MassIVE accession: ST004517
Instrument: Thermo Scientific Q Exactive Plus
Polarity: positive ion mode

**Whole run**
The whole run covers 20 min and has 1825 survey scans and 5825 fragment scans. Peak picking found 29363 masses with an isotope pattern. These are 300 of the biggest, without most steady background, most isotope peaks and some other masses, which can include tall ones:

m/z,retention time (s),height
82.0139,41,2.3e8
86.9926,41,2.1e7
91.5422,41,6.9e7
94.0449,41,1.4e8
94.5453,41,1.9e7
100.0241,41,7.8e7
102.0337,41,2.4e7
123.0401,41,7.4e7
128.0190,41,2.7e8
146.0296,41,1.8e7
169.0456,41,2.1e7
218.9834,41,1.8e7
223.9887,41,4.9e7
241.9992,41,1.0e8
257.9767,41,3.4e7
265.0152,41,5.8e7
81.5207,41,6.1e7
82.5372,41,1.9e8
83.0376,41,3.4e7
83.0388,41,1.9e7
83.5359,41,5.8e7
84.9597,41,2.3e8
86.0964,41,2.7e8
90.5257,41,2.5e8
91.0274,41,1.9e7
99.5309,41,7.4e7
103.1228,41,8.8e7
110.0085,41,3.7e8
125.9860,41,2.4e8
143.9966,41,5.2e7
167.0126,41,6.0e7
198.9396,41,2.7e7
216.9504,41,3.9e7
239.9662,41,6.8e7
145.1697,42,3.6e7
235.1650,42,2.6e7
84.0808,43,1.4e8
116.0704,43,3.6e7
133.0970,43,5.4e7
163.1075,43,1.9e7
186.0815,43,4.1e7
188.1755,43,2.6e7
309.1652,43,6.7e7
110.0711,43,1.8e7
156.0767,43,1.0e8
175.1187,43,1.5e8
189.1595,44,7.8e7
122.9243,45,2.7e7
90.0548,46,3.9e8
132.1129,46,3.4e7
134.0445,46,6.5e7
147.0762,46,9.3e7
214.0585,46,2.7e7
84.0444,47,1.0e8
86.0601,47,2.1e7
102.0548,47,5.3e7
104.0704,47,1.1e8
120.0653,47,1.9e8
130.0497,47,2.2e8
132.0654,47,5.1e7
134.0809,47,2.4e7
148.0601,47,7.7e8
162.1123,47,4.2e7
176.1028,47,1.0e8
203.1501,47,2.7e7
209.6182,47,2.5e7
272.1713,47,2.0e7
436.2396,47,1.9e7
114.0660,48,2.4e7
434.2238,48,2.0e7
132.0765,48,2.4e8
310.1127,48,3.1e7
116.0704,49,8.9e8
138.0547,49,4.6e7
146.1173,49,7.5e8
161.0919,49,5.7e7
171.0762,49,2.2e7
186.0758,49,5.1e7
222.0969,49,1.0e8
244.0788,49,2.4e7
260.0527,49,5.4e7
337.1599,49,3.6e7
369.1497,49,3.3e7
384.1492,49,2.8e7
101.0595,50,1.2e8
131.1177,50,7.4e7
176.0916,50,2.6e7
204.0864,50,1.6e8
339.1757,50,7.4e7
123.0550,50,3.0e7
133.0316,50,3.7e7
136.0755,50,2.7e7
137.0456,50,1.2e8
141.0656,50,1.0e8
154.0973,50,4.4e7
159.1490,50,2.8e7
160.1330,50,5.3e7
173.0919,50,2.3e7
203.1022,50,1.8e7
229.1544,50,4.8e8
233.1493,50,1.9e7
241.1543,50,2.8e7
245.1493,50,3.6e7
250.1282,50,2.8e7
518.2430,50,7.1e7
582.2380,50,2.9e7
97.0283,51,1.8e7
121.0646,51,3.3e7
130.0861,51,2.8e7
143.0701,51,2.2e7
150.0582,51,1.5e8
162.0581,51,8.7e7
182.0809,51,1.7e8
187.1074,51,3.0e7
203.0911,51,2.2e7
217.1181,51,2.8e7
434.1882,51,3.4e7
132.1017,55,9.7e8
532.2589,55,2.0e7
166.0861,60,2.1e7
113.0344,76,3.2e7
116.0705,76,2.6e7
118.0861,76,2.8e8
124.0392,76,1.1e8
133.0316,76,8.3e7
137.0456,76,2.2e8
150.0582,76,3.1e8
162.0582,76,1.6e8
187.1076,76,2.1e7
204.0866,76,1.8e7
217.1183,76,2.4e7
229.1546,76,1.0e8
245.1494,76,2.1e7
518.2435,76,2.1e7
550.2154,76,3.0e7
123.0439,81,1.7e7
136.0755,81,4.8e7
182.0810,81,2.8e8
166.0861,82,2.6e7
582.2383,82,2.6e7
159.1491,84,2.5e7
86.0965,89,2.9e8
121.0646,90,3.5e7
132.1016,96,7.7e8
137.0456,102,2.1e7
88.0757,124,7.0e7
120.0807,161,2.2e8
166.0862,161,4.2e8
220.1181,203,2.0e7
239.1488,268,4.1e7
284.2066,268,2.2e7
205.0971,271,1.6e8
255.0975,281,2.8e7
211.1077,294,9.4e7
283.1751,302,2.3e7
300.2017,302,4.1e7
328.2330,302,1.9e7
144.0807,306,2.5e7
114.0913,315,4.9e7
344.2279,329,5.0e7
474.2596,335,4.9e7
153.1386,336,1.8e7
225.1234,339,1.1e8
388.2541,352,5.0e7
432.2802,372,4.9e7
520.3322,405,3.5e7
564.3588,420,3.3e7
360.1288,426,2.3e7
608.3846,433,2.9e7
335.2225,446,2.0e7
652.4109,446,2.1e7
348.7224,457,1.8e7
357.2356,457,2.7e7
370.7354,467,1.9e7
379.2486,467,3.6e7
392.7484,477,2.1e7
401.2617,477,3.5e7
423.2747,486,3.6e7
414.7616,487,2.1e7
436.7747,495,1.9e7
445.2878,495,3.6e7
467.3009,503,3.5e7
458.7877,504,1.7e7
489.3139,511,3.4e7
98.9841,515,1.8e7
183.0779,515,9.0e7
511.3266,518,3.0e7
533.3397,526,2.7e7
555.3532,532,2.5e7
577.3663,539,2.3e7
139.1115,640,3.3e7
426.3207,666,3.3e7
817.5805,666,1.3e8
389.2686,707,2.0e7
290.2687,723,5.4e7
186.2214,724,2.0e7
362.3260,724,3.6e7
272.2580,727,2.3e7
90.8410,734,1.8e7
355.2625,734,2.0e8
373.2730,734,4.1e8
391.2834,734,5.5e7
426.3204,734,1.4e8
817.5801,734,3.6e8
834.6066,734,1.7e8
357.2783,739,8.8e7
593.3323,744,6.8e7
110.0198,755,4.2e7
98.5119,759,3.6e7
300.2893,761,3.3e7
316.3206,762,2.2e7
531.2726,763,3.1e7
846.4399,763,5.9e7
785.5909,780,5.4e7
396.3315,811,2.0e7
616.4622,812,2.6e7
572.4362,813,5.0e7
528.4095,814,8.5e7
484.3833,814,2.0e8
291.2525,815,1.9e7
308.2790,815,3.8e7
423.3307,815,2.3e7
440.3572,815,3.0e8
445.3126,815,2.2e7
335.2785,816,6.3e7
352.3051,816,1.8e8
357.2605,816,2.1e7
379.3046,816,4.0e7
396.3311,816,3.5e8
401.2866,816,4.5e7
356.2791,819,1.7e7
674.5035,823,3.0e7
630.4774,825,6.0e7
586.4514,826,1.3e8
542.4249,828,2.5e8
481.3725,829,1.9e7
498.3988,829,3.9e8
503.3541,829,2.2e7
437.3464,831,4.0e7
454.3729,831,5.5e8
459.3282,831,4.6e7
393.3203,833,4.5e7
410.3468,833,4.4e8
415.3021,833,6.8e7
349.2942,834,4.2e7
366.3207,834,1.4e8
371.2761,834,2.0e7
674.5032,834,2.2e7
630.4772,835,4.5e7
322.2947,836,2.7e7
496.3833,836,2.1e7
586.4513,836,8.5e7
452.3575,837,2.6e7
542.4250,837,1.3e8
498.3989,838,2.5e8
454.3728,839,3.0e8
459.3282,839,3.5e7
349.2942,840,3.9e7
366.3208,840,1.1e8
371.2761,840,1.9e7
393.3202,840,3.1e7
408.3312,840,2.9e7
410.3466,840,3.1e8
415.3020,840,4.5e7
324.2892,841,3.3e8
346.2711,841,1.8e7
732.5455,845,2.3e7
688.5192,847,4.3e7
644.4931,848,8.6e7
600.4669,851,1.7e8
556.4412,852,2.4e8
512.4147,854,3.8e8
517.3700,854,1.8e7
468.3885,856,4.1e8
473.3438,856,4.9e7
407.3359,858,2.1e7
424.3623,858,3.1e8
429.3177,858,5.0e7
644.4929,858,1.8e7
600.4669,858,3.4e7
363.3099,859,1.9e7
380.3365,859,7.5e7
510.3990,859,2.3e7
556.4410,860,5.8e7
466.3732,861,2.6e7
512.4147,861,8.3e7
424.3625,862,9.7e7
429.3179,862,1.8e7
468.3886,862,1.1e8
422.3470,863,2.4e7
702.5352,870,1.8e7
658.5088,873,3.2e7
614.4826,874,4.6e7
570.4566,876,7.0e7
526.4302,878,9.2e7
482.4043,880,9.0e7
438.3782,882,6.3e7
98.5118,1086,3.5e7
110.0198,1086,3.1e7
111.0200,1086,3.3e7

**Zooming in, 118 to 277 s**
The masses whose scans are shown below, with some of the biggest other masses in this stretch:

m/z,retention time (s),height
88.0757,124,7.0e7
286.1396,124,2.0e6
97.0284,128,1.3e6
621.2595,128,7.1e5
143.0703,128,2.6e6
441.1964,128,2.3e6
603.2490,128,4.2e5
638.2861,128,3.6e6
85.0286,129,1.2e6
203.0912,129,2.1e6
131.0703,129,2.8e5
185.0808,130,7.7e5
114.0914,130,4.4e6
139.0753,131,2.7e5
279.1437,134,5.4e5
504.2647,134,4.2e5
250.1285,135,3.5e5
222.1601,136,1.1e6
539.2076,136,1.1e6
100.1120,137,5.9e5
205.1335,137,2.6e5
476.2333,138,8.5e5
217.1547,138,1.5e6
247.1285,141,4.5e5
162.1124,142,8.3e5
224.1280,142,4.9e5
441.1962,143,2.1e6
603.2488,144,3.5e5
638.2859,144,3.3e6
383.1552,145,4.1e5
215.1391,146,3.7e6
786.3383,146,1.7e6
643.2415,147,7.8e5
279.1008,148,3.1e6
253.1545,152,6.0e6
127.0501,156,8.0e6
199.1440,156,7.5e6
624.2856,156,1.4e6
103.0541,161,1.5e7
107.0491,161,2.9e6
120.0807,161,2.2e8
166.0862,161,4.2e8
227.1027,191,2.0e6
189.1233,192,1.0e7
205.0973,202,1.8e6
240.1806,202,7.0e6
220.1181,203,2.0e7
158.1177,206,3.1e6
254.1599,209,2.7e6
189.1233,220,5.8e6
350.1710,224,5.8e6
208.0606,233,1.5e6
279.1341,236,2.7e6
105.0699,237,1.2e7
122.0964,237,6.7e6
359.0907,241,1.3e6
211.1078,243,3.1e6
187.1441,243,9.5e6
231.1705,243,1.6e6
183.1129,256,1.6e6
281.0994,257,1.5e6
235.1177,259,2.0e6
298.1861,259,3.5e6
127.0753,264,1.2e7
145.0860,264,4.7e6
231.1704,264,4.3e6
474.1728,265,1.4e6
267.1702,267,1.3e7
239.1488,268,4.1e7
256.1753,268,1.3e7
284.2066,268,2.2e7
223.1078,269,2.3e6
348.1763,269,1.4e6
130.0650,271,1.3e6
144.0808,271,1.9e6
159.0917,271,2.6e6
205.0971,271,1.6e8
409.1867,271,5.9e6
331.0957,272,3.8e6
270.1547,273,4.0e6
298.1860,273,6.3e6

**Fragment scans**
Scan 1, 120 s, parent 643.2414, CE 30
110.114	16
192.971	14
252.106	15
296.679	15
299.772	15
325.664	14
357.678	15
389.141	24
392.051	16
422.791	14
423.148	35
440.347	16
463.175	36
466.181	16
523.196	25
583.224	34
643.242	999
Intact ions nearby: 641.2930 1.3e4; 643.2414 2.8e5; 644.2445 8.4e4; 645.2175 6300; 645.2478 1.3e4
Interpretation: Tentative composition C24H44NaO18+. This ion alone may not settle the call.

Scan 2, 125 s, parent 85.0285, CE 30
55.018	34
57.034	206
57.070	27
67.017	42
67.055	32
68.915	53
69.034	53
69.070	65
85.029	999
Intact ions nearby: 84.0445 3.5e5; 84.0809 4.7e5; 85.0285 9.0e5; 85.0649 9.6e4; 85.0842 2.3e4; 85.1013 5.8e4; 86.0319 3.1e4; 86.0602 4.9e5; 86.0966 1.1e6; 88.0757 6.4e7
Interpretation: Composition C4H5O2+; not identified further. Possibly formed in the source.
Peak formulas, by exact mass:
- 55.018 C3H3O+
- 57.034 C3H5O+
- 67.017 C4H3O+
- 85.029 precursor

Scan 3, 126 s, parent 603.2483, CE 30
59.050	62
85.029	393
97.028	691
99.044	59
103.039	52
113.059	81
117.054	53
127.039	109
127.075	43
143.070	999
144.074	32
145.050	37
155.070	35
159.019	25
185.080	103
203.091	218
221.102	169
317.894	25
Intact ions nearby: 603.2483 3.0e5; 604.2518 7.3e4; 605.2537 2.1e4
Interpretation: Tentative composition C24H43O17+.
Peak formulas, by exact mass:
- 59.050 C3H7O+
- 85.029 C4H5O2+
- 97.028 C5H5O2+
- 99.044 C5H7O2+
- 103.039 C4H7O3+
- 113.059 C6H9O2+
- 117.054 C5H9O3+
- 127.039 C6H7O3+
- 127.075 C7H11O2+
- 143.070 C7H11O3+
- 185.080 C9H13O4+
- 203.091 C9H15O5+
- 221.102 C9H17O6+

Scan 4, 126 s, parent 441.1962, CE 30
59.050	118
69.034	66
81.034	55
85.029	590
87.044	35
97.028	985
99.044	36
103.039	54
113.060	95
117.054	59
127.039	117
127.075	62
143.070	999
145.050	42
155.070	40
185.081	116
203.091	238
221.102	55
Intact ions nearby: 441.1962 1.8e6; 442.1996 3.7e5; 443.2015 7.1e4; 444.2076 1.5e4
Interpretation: Composition C18H33O12+; not identified further.
Peak formulas, by exact mass:
- 59.050 C3H7O+
- 69.034 C4H5O+
- 81.034 C5H5O+
- 85.029 C4H5O2+
- 97.028 C5H5O2+
- 103.039 C4H7O3+
- 113.060 C6H9O2+
- 117.054 C5H9O3+
- 127.039 C6H7O3+
- 127.075 C7H11O2+
- 143.070 C7H11O3+
- 145.050 C6H9O4+
- 155.070 C8H11O3+
- 185.081 C9H13O4+
- 203.091 C9H15O5+
- 221.102 C9H17O6+

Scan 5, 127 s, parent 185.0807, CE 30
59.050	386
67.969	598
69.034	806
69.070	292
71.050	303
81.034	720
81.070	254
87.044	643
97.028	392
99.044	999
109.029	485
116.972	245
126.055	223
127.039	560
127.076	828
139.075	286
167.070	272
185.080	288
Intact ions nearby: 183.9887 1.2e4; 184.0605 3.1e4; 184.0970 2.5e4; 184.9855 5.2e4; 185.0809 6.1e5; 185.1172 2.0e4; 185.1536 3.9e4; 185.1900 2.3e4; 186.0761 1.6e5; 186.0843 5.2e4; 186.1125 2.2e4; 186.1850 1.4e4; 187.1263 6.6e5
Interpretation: Composition C9H13O4+; not identified further.
Peak formulas, by exact mass:
- 59.050 C3H7O+
- 69.034 C4H5O+
- 69.070 C5H9+
- 71.050 C4H7O+
- 81.034 C5H5O+
- 81.070 C6H9+
- 87.044 C4H7O2+
- 97.028 C5H5O2+
- 99.044 C5H7O2+
- 109.029 C6H5O2+
- 127.039 C6H7O3+
- 127.076 C7H11O2+
- 139.075 C8H11O2+
- 167.070 C9H11O3+
- 185.080 precursor

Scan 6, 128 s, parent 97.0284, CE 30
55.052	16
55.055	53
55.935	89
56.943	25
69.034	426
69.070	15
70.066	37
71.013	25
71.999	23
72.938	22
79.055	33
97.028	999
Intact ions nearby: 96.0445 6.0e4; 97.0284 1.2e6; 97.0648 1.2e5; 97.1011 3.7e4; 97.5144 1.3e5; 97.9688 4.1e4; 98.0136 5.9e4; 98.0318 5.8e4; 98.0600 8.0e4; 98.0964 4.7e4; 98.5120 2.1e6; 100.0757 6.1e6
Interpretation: Appears at about the same time as scan 5, whose fragments include this mass, so it may be a piece broken off in the ion source. Going by this scan only: C5H5O2+; most likely C5H4O2 as [M+H]+. No structure assigned.
Peak formulas, by exact mass:
- 69.034 C4H5O+
- 71.013 C3H3O2+
- 97.028 precursor
Candidates for C5H4O2 [M+H]+, with the chance of each:
- 0.13 4-Pyrone, O=c1ccocc1
- 0.13 Furfural, O=Cc1ccco1
- 0.05 2-Pyrone, O=c1cccco1
- 0.04 3-Furaldehyde, O=Cc1ccoc1
- 0.65 other

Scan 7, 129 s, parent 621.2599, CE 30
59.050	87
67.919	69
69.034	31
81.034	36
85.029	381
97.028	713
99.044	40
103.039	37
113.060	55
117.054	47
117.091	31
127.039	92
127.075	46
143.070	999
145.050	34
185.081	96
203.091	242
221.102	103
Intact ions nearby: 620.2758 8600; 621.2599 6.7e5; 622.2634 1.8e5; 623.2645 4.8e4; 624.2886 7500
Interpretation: C24H45O18+; most likely C24H44O18 as [M+H]+. No structure assigned. Likely class: Organooxygen compounds.
Peak formulas, by exact mass:
- 59.050 C3H7O+
- 85.029 C4H5O2+
- 97.028 C5H5O2+
- 113.060 C6H9O2+
- 117.054 C5H9O3+
- 127.039 C6H7O3+
- 127.075 C7H11O2+
- 143.070 C7H11O3+
- 185.081 C9H13O4+
- 203.091 C9H15O5+
- 221.102 C9H17O6+

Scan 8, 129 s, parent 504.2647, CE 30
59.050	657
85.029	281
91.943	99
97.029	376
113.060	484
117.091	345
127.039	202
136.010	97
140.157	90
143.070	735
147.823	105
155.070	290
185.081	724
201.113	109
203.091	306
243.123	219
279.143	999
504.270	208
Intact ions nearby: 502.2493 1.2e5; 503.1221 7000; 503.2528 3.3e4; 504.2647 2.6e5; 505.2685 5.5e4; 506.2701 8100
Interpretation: C20H42NO13+; most likely C20H38O13 as [M+NH4]+. No structure assigned.
Peak formulas, by exact mass:
- 59.050 C3H7O+
- 85.029 C4H5O2+
- 97.029 C5H5O2+
- 113.060 C6H9O2+
- 117.091 C6H13O2+
- 127.039 C6H7O3+
- 143.070 C7H11O3+
- 155.070 C8H11O3+
- 185.081 C9H13O4+
- 201.113 C10H17O4+
- 203.091 C9H15O5+
- 243.123 C12H19O5+
- 279.143 C12H23O7+
- 504.270 precursor

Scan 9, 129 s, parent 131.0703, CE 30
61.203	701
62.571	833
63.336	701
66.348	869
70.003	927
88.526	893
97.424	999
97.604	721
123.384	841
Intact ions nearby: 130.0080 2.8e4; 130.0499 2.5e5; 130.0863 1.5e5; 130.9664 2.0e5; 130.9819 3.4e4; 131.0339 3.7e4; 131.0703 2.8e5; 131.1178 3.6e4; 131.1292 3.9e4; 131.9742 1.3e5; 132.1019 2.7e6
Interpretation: Tentative composition C6H11O3+. A better scan would help confirm this. Much of the strong signal is not assigned to this ion. The spectrum may be mixed.

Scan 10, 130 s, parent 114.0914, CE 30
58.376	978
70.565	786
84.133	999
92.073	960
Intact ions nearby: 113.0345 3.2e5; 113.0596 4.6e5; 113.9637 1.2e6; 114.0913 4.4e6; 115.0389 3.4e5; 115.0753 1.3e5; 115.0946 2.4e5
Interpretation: Tentative composition C6H12NO+. A better scan would help confirm this. Much of the strong signal is not assigned to this ion.

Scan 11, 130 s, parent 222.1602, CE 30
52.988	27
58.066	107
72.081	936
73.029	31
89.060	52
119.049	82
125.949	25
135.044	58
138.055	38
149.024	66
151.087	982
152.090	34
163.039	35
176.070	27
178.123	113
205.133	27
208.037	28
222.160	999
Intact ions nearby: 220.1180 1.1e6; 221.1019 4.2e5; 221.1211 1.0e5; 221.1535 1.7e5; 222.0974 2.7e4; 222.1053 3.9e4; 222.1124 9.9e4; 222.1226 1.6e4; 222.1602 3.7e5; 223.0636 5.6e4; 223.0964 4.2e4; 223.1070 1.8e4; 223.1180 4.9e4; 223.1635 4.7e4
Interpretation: C12H20N3O+; most likely C12H19N3O as [M+H]+. No structure assigned.
Peak formulas, by exact mass:
- 58.066 C3H8N+
- 72.081 C4H10N+
- 119.049 C8H7O+
- 151.087 C8H11N2O+
- 178.123 C11H16NO+
- 222.160 precursor

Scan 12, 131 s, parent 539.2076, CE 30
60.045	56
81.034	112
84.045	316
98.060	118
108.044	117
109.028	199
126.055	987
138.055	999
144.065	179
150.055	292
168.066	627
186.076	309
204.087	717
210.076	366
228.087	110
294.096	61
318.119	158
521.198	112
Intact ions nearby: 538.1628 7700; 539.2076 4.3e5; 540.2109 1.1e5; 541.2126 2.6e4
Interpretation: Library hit: (NAG)(DAM)-None; C21H34N2O14; [M+H]+; CC(=O)NC1C(OC2C(COC(C)=O)OC(O)C(NC(C)=O)C2OC(C)C(=O)O)OC(CO)C(O)C1O.
Peak formulas, by exact mass:
- 84.045 C4H6NO+
- 108.044 C6H6NO+
- 109.028 C6H5O2+
- 126.055 C6H8NO2+
- 138.055 C7H8NO2+
- 144.065 C6H10NO3+
- 150.055 C8H8NO2+
- 168.066 C8H10NO3+
- 186.076 C8H12NO4+
- 204.087 C8H14NO5+ HexNAc oxonium
- 210.076 C10H12NO4+

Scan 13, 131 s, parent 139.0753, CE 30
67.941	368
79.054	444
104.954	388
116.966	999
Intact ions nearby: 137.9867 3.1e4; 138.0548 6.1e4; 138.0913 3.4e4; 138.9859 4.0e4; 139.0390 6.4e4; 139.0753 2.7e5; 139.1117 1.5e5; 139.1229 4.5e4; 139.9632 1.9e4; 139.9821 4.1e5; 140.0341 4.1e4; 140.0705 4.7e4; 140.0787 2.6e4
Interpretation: Tentative composition C8H11O2+. Much of the strong signal is not assigned to this ion. The spectrum may be mixed.

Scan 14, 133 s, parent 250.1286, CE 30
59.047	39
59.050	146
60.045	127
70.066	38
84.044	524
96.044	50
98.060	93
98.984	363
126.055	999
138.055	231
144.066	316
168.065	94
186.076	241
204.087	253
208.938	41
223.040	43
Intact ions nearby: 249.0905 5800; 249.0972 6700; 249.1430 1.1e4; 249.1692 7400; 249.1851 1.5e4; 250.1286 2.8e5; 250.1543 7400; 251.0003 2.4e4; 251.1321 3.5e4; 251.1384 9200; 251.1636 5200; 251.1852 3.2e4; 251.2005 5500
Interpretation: [M+H]+ of C10H19NO6; best candidate, uncertain: CCOC1OC(CO)C(O)C(O)C1NC(C)=O. Likely class: Organooxygen compounds.
Peak formulas, by exact mass:
- 59.050 C3H7O+
- 60.045 C2H6NO+
- 84.044 C4H6NO+
- 96.044 C5H6NO+
- 98.060 C5H8NO+
- 126.055 C6H8NO2+
- 138.055 C7H8NO2+
- 144.066 C6H10NO3+
- 168.065 C8H10NO3+
- 186.076 C8H12NO4+
- 204.087 C8H14NO5+
Candidates for C10H19NO6 [M+H]+, with the chance of each:
- 0.69 CCOC1OC(CO)C(O)C(O)C1NC(C)=O
- 0.31 other

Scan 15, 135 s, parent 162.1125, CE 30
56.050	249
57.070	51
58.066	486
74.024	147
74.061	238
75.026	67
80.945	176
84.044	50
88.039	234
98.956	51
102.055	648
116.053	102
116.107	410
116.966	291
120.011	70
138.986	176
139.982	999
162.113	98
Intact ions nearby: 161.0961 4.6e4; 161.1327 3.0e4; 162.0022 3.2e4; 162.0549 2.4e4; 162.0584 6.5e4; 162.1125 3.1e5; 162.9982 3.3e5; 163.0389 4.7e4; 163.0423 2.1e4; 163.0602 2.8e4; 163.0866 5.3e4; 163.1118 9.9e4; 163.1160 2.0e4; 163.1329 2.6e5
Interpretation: Composition C7H16NO3+; not identified further.
Peak formulas, by exact mass:
- 56.050 C3H6N+
- 57.070 C4H9+
- 58.066 C3H8N+
- 74.024 C2H4NO2+
- 74.061 C3H8NO+
- 84.044 C4H6NO+
- 88.039 C3H6NO2+
- 102.055 C4H8NO2+
- 116.107 C6H14NO+
- 162.113 precursor

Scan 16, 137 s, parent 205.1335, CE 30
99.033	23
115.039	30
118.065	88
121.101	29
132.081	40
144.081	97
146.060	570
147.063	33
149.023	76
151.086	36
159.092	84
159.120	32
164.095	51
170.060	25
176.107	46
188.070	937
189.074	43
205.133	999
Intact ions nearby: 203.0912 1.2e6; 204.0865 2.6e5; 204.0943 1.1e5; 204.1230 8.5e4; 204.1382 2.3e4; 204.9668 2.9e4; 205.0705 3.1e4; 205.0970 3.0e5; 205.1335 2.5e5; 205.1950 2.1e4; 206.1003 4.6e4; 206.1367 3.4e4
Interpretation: Comes out with scan 11, and the two masses fit one molecule, C12H19N3O, as [M+H]+ there and [M+H-NH3]+ here. That would make the ion C12H17N2O+.

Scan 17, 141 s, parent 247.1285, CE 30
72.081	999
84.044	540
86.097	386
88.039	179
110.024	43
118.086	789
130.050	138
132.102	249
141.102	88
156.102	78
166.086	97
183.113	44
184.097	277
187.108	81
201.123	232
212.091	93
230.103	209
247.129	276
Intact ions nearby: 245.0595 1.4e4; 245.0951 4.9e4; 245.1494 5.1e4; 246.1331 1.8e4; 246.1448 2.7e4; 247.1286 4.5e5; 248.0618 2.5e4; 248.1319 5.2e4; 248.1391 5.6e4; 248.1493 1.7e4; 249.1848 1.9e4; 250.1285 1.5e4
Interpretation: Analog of gamma-Glutamylleucine (CC(C)CC(NC(=O)CCC(N)C(=O)O)C(=O)O); mass difference -14.0157, -CH2. 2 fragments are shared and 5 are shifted. Likely C10H18N2O5, observed as [M+H]+. Treat the relationship as a lead only.
Peak formulas, by exact mass:
- 72.081 C4H10N+
- 84.044 C4H6NO+
- 86.097 C5H12N+
- 88.039 C3H6NO2+
- 118.086 C5H12NO2+
- 130.050 C5H8NO3+
- 132.102 C6H14NO2+
- 156.102 C8H14NO2+
- 184.097 C9H14NO3+
- 230.103 C10H16NO5+
- 247.129 precursor

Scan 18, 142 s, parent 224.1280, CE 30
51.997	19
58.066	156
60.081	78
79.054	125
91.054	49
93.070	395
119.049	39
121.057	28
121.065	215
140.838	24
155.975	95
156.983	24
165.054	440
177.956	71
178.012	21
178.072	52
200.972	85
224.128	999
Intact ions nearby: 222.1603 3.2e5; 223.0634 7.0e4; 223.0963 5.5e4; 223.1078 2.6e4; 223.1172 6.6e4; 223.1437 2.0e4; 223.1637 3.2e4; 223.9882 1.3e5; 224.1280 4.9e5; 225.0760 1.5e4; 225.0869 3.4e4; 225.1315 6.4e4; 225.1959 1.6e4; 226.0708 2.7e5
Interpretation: Composition C12H18NO3+; not identified further.
Peak formulas, by exact mass:
- 58.066 C3H8N+
- 60.081 C3H10N+
- 79.054 C6H7+
- 91.054 C7H7+
- 93.070 C7H9+
- 119.049 C8H7O+
- 121.065 C8H9O+
- 165.054 C9H9O3+
- 224.128 precursor

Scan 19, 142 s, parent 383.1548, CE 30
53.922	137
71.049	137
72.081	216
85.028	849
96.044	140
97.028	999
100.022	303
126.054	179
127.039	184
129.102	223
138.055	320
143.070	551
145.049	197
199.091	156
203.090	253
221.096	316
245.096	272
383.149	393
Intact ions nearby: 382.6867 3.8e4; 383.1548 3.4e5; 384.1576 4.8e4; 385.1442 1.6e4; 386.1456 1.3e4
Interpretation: Fragments with one fitting formula: 143.070 C7H11O3+, 129.102 C6H13N2O+, 127.039 C6H7O3+, 97.028 C5H5O2+, 85.028 C4H5O2+, 72.081 C4H10N+, 71.049 C4H7O+. Formula: undetermined. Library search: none.

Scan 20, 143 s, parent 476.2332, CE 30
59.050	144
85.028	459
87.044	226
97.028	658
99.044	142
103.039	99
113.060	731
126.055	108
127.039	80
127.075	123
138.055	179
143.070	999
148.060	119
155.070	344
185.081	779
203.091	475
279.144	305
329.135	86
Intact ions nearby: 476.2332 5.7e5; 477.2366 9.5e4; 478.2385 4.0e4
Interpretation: C18H38NO13+; most likely C18H34O13 as [M+NH4]+. No structure assigned.
Peak formulas, by exact mass:
- 59.050 C3H7O+
- 85.028 C4H5O2+
- 87.044 C4H7O2+
- 97.028 C5H5O2+
- 99.044 C5H7O2+
- 103.039 C4H7O3+
- 113.060 C6H9O2+
- 127.039 C6H7O3+
- 127.075 C7H11O2+
- 143.070 C7H11O3+
- 155.070 C8H11O3+
- 185.081 C9H13O4+
- 203.091 C9H15O5+
- 279.144 C12H23O7+

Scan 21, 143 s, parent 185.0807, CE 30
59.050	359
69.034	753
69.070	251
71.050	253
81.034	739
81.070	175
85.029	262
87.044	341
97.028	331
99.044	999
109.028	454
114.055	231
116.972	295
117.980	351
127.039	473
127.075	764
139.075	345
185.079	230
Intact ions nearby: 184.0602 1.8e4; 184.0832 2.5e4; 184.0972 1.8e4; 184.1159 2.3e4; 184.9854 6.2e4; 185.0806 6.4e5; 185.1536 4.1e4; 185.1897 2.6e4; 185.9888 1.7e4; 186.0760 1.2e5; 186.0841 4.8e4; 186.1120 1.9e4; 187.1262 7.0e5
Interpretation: This mass peaks at the same time as that of scan 8, whose fragments include this mass, so it may be a piece formed before the scan. Without that clue: Composition C9H13O4+; not identified further.
Peak formulas, by exact mass:
- 59.050 C3H7O+
- 69.034 C4H5O+
- 69.070 C5H9+
- 71.050 C4H7O+
- 81.034 C5H5O+
- 81.070 C6H9+
- 85.029 C4H5O2+
- 87.044 C4H7O2+
- 97.028 C5H5O2+
- 99.044 C5H7O2+
- 109.028 C6H5O2+
- 127.039 C6H7O3+
- 127.075 C7H11O2+
- 139.075 C8H11O2+
- 185.079 precursor

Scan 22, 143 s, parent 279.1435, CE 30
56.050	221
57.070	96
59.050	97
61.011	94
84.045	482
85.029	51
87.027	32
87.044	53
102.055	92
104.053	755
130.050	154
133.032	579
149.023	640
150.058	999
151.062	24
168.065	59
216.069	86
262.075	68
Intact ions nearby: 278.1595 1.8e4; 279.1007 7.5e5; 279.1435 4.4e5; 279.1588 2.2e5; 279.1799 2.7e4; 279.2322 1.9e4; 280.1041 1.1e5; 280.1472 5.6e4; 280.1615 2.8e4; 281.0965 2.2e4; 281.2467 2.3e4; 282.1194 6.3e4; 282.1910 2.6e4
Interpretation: Comes out with scan 20, which has this ion among its fragments, so it may be a piece formed before the scan. Without that clue: Fragments with one fitting formula: 168.065 C8H10NO3+, 130.050 C5H8NO3+, 102.055 C4H8NO2+, 87.044 C4H7O2+, 85.029 C4H5O2+, 84.045 C4H6NO+, 59.050 C3H7O+, 57.070 C4H9+, 56.050 C3H6N+. Often a marker: 84.045 (glutamate or glutamine fragment); isomers are possible. Formula: undetermined. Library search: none. The spectrum may be mixed.

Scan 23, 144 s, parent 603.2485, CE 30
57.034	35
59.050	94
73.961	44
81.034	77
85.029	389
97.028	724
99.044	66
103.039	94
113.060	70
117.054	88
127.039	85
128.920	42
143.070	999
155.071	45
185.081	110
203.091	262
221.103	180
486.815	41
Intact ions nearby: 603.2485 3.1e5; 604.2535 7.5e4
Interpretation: C24H43O17+; most likely C24H42O17 as [M+H]+. No structure assigned.
Peak formulas, by exact mass:
- 59.050 C3H7O+
- 81.034 C5H5O+
- 85.029 C4H5O2+
- 97.028 C5H5O2+
- 99.044 C5H7O2+
- 103.039 C4H7O3+
- 113.060 C6H9O2+
- 117.054 C5H9O3+
- 127.039 C6H7O3+
- 143.070 C7H11O3+
- 155.071 C8H11O3+
- 185.081 C9H13O4+
- 203.091 C9H15O5+
- 221.103 C9H17O6+

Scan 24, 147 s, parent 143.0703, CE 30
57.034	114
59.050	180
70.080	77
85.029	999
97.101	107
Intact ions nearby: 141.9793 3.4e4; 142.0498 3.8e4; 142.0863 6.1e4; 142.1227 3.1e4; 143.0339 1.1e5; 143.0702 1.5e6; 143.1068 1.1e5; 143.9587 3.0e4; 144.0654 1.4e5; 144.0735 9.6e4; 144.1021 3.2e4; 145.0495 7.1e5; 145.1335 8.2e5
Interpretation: This mass peaks at the same time as that of scan 4, whose fragments include this mass, so it may be a piece broken off in the ion source. Going by this scan only: Composition C7H11O3+; not identified further.
Peak formulas, by exact mass:
- 57.034 C3H5O+
- 59.050 C3H7O+
- 85.029 C4H5O2+

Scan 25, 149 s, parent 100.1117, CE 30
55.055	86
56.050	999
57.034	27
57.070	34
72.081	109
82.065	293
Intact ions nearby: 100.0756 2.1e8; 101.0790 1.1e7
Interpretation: C6H14N+; most likely C6H13N as [M+H]+. No structure assigned.
Peak formulas, by exact mass:
- 55.055 C4H7+
- 56.050 C3H6N+
- 72.081 C4H10N+
Candidates for C6H13N [M+H]+, with the chance of each:
- 0.21 Cyclohexylamine, NC1CCCCC1
- 0.08 4-Methylpiperidine, CC1CCNCC1
- 0.03 Hexamethyleneimine, C1CCCNCC1
- 0.68 other

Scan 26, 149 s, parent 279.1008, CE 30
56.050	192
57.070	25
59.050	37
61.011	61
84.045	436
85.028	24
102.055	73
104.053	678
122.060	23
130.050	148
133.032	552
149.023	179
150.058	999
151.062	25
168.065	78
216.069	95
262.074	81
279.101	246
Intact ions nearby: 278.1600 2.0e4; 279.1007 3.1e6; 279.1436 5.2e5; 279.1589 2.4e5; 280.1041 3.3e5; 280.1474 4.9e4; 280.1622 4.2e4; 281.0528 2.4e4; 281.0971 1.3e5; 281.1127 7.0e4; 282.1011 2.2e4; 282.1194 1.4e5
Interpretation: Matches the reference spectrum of gamma-Glutamylmethionine. Formula C10H18N2O5S, ion [M+H]+, structure CSCCC(N=C(O)CCC(N)C(=O)O)C(=O)O.
Peak formulas, by exact mass:
- 56.050 C3H6N+
- 61.011 C2H5S+
- 84.045 C4H6NO+
- 85.028 C4H5O2+
- 102.055 C4H8NO2+
- 104.053 C4H10NS+
- 122.060 C7H8NO+
- 130.050 C5H8NO3+
- 133.032 C5H9O2S+
- 150.058 C5H12NO2S+
- 168.065 C8H10NO3+
- 216.069 C9H14NO3S+
- 262.074 C10H16NO5S+
- 279.101 precursor

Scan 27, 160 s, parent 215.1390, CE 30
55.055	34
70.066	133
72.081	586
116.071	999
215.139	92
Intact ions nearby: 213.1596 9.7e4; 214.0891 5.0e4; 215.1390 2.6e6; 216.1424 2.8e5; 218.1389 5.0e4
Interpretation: Valylproline, C10H18N2O3, [M+H]+, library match (level 2). SMILES CC(C)C(N)C(=O)N1CCCC1C(=O)O. (Organic acids and derivatives / Carboxylic acids and derivatives).
Peak formulas, by exact mass:
- 55.055 C4H7+
- 70.066 C4H8N+ pyrrolinium (proline/pyrrolidine immonium)
- 72.081 C4H10N+ valine immonium
- 116.071 C5H10NO2+
- 215.139 precursor

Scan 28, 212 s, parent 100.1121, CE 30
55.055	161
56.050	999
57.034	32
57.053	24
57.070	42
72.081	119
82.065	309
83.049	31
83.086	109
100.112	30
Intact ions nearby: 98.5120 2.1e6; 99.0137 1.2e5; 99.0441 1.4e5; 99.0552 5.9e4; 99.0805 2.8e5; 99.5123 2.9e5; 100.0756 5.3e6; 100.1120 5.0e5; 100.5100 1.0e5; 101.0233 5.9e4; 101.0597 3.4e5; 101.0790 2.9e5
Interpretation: Composition C6H14N+; not identified further. Possibly formed in the source.
Peak formulas, by exact mass:
- 55.055 C4H7+
- 56.050 C3H6N+
- 57.070 C4H9+
- 72.081 C4H10N+
- 83.086 C6H11+
- 100.112 precursor

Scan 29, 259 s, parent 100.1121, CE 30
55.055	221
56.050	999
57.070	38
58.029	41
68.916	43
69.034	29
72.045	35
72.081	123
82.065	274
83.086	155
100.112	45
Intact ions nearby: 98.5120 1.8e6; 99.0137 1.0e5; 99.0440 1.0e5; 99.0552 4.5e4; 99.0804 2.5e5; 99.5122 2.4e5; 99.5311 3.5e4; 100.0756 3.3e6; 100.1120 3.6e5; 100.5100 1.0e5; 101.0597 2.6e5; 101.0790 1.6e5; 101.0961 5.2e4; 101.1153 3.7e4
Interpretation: C6H14N+; most likely C6H13N as [M+H]+. No structure assigned.
Peak formulas, by exact mass:
- 55.055 C4H7+
- 56.050 C3H6N+
- 72.081 C4H10N+
- 83.086 C6H11+
- 100.112 precursor
Candidates for C6H13N [M+H]+, with the chance of each:
- 0.44 Cyclohexylamine, NC1CCCCC1
- 0.56 other

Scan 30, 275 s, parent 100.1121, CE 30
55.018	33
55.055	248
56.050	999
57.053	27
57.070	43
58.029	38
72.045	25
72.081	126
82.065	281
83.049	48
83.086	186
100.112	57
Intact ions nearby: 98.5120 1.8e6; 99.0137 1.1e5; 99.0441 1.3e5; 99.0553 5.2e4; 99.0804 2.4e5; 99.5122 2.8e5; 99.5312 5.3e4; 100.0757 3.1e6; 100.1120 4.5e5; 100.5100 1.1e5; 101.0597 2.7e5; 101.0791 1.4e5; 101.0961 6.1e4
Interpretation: C6H14N+; most likely C6H13N as [M+H]+. No structure assigned.
Peak formulas, by exact mass:
- 55.055 C4H7+
- 56.050 C3H6N+
- 57.070 C4H9+
- 72.081 C4H10N+
- 83.086 C6H11+
- 100.112 precursor
Candidates for C6H13N [M+H]+, with the chance of each:
- 0.44 Cyclohexylamine, NC1CCCCC1
- 0.56 other

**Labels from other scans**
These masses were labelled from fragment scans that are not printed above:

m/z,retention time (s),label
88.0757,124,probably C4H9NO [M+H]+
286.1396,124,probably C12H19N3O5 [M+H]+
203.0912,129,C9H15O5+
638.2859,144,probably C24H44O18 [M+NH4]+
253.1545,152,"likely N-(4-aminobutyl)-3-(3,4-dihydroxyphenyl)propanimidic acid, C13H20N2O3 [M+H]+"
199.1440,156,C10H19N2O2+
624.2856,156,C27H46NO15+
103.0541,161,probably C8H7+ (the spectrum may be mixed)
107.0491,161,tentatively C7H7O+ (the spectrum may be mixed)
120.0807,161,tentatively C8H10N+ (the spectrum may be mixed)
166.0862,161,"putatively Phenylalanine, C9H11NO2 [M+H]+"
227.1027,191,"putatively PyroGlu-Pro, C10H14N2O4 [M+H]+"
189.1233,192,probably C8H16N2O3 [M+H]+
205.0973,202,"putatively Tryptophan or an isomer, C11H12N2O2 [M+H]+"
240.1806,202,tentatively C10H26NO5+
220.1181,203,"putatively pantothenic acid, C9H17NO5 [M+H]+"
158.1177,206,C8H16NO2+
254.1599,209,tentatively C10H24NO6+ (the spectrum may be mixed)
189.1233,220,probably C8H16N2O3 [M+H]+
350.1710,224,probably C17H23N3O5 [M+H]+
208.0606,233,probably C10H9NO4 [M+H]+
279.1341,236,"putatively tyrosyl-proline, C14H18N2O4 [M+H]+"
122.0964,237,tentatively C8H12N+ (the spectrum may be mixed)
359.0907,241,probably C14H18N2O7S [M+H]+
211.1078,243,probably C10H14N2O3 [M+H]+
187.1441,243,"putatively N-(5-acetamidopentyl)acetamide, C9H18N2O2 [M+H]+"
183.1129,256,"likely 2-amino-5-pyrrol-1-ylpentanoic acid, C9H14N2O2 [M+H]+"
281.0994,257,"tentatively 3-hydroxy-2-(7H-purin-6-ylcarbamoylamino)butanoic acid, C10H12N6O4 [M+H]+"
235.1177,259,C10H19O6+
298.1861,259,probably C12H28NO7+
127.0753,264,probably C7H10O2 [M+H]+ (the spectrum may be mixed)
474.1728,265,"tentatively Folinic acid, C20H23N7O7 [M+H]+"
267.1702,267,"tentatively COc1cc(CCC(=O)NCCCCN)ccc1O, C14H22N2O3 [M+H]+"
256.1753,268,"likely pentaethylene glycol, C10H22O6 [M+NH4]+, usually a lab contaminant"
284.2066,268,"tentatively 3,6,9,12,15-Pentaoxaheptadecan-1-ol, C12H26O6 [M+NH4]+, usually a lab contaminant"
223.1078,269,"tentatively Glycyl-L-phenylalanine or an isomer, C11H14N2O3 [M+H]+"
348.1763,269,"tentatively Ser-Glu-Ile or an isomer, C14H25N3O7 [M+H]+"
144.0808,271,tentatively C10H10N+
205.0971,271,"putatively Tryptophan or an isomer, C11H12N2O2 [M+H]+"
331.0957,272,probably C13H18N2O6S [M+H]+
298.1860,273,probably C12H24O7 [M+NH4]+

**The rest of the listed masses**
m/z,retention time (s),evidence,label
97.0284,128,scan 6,probably C5H4O2 [M+H]+
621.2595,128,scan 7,probably C24H44O18 [M+H]+
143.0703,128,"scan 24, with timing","C7H11O3+, probably an in-source fragment of the molecule that gives 441.1964 (C18H33O12+)"
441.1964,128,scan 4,C18H33O12+
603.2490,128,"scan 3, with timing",probably [M+H-H2O]+ of the molecule that gives 621.2595 (C24H44O18)
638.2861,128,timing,probably [M+NH4]+ of the molecule that gives 621.2595 (C24H44O18)
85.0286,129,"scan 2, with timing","C4H5O2+, probably an in-source fragment of the molecule that gives 621.2595 (C24H44O18)"
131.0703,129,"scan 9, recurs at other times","tentatively C6H11O3+ (the spectrum may be mixed) (perhaps background, or a peak's tail)"
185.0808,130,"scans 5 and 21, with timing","C9H13O4+, probably an in-source fragment of the molecule that gives 504.2647 (C20H38O13)"
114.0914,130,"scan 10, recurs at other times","tentatively C6H12NO+ (the spectrum may be mixed) (perhaps background, or a peak's tail)"
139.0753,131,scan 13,tentatively C8H11O2+ (the spectrum may be mixed)
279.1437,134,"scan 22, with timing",probably an in-source fragment of the molecule that gives 476.2333 (C18H34O13)
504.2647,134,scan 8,probably C20H38O13 [M+NH4]+
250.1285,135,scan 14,"tentatively CCOC1OC(CO)C(O)C(O)C1NC(C)=O, C10H19NO6 [M+H]+"
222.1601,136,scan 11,probably C12H19N3O [M+H]+
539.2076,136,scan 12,"putatively (NAG)(DAM)-None, C21H34N2O14 [M+H]+"
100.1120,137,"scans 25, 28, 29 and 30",probably C6H13N [M+H]+
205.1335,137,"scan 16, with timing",probably [M+H-NH3]+ of the molecule that gives 222.1601 (C12H19N3O)
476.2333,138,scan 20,probably C18H34O13 [M+NH4]+
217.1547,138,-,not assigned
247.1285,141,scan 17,probably C10H18N2O5 [M+H]+
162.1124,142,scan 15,C7H16NO3+
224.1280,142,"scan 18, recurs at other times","C12H18NO3+ (perhaps background, or a peak's tail)"
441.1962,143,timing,probably [M+H-H2O]+ of the molecule that gives 476.2333 (C18H34O13)
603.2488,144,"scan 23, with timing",probably [M+H-H2O]+ of the molecule that gives 638.2859 (C24H44O18)
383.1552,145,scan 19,not assigned
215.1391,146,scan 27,"putatively Valylproline, C10H18N2O3 [M+H]+"
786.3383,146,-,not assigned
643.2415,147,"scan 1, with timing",probably [M+Na]+ of the molecule that gives 638.2859 (C24H44O18)
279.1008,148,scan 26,"putatively gamma-Glutamylmethionine, C10H18N2O5S [M+H]+"
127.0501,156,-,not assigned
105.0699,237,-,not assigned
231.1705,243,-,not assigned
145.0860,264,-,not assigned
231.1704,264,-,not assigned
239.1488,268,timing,"probably [M+H]+ of the molecule that gives 256.1753 (likely pentaethylene glycol), usually a lab contaminant"
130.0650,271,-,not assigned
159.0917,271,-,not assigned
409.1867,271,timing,probably [2M+H]+ of the molecule that gives 205.0971 (putatively Tryptophan or an isomer)
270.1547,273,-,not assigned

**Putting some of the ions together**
- At 128 s, 4 masses probably come from one molecule, C24H44O18: 621.2595 [M+H]+, 638.2861 [M+NH4]+, 603.2490 [M+H-H2O]+ and 85.0286 fragment.
- At 134 s, 2 masses probably come from one molecule, C20H38O13: 504.2647 [M+NH4]+ and 185.0808 fragment.
- At 136 s, 2 masses probably come from one molecule, C12H19N3O: 222.1601 [M+H]+ and 205.1335 [M+H-NH3]+.
- At 138 s, 3 masses probably come from one molecule, C18H34O13: 476.2333 [M+NH4]+, 441.1962 [M+H-H2O]+ and 279.1437 fragment.
- At 144 s, 3 masses probably come from one molecule, C24H44O18: 638.2859 [M+NH4]+, 643.2415 [M+Na]+ and 603.2488 [M+H-H2O]+.
- At 268 s, 2 masses probably come from one molecule, likely pentaethylene glycol (C10H22O6), usually a lab contaminant: 256.1753 [M+NH4]+ and 239.1488 [M+H]+.
- At 271 s, 2 masses probably come from one molecule, putatively Tryptophan or an isomer (C11H12N2O2): 205.0971 [M+H]+ and 409.1867 [2M+H]+.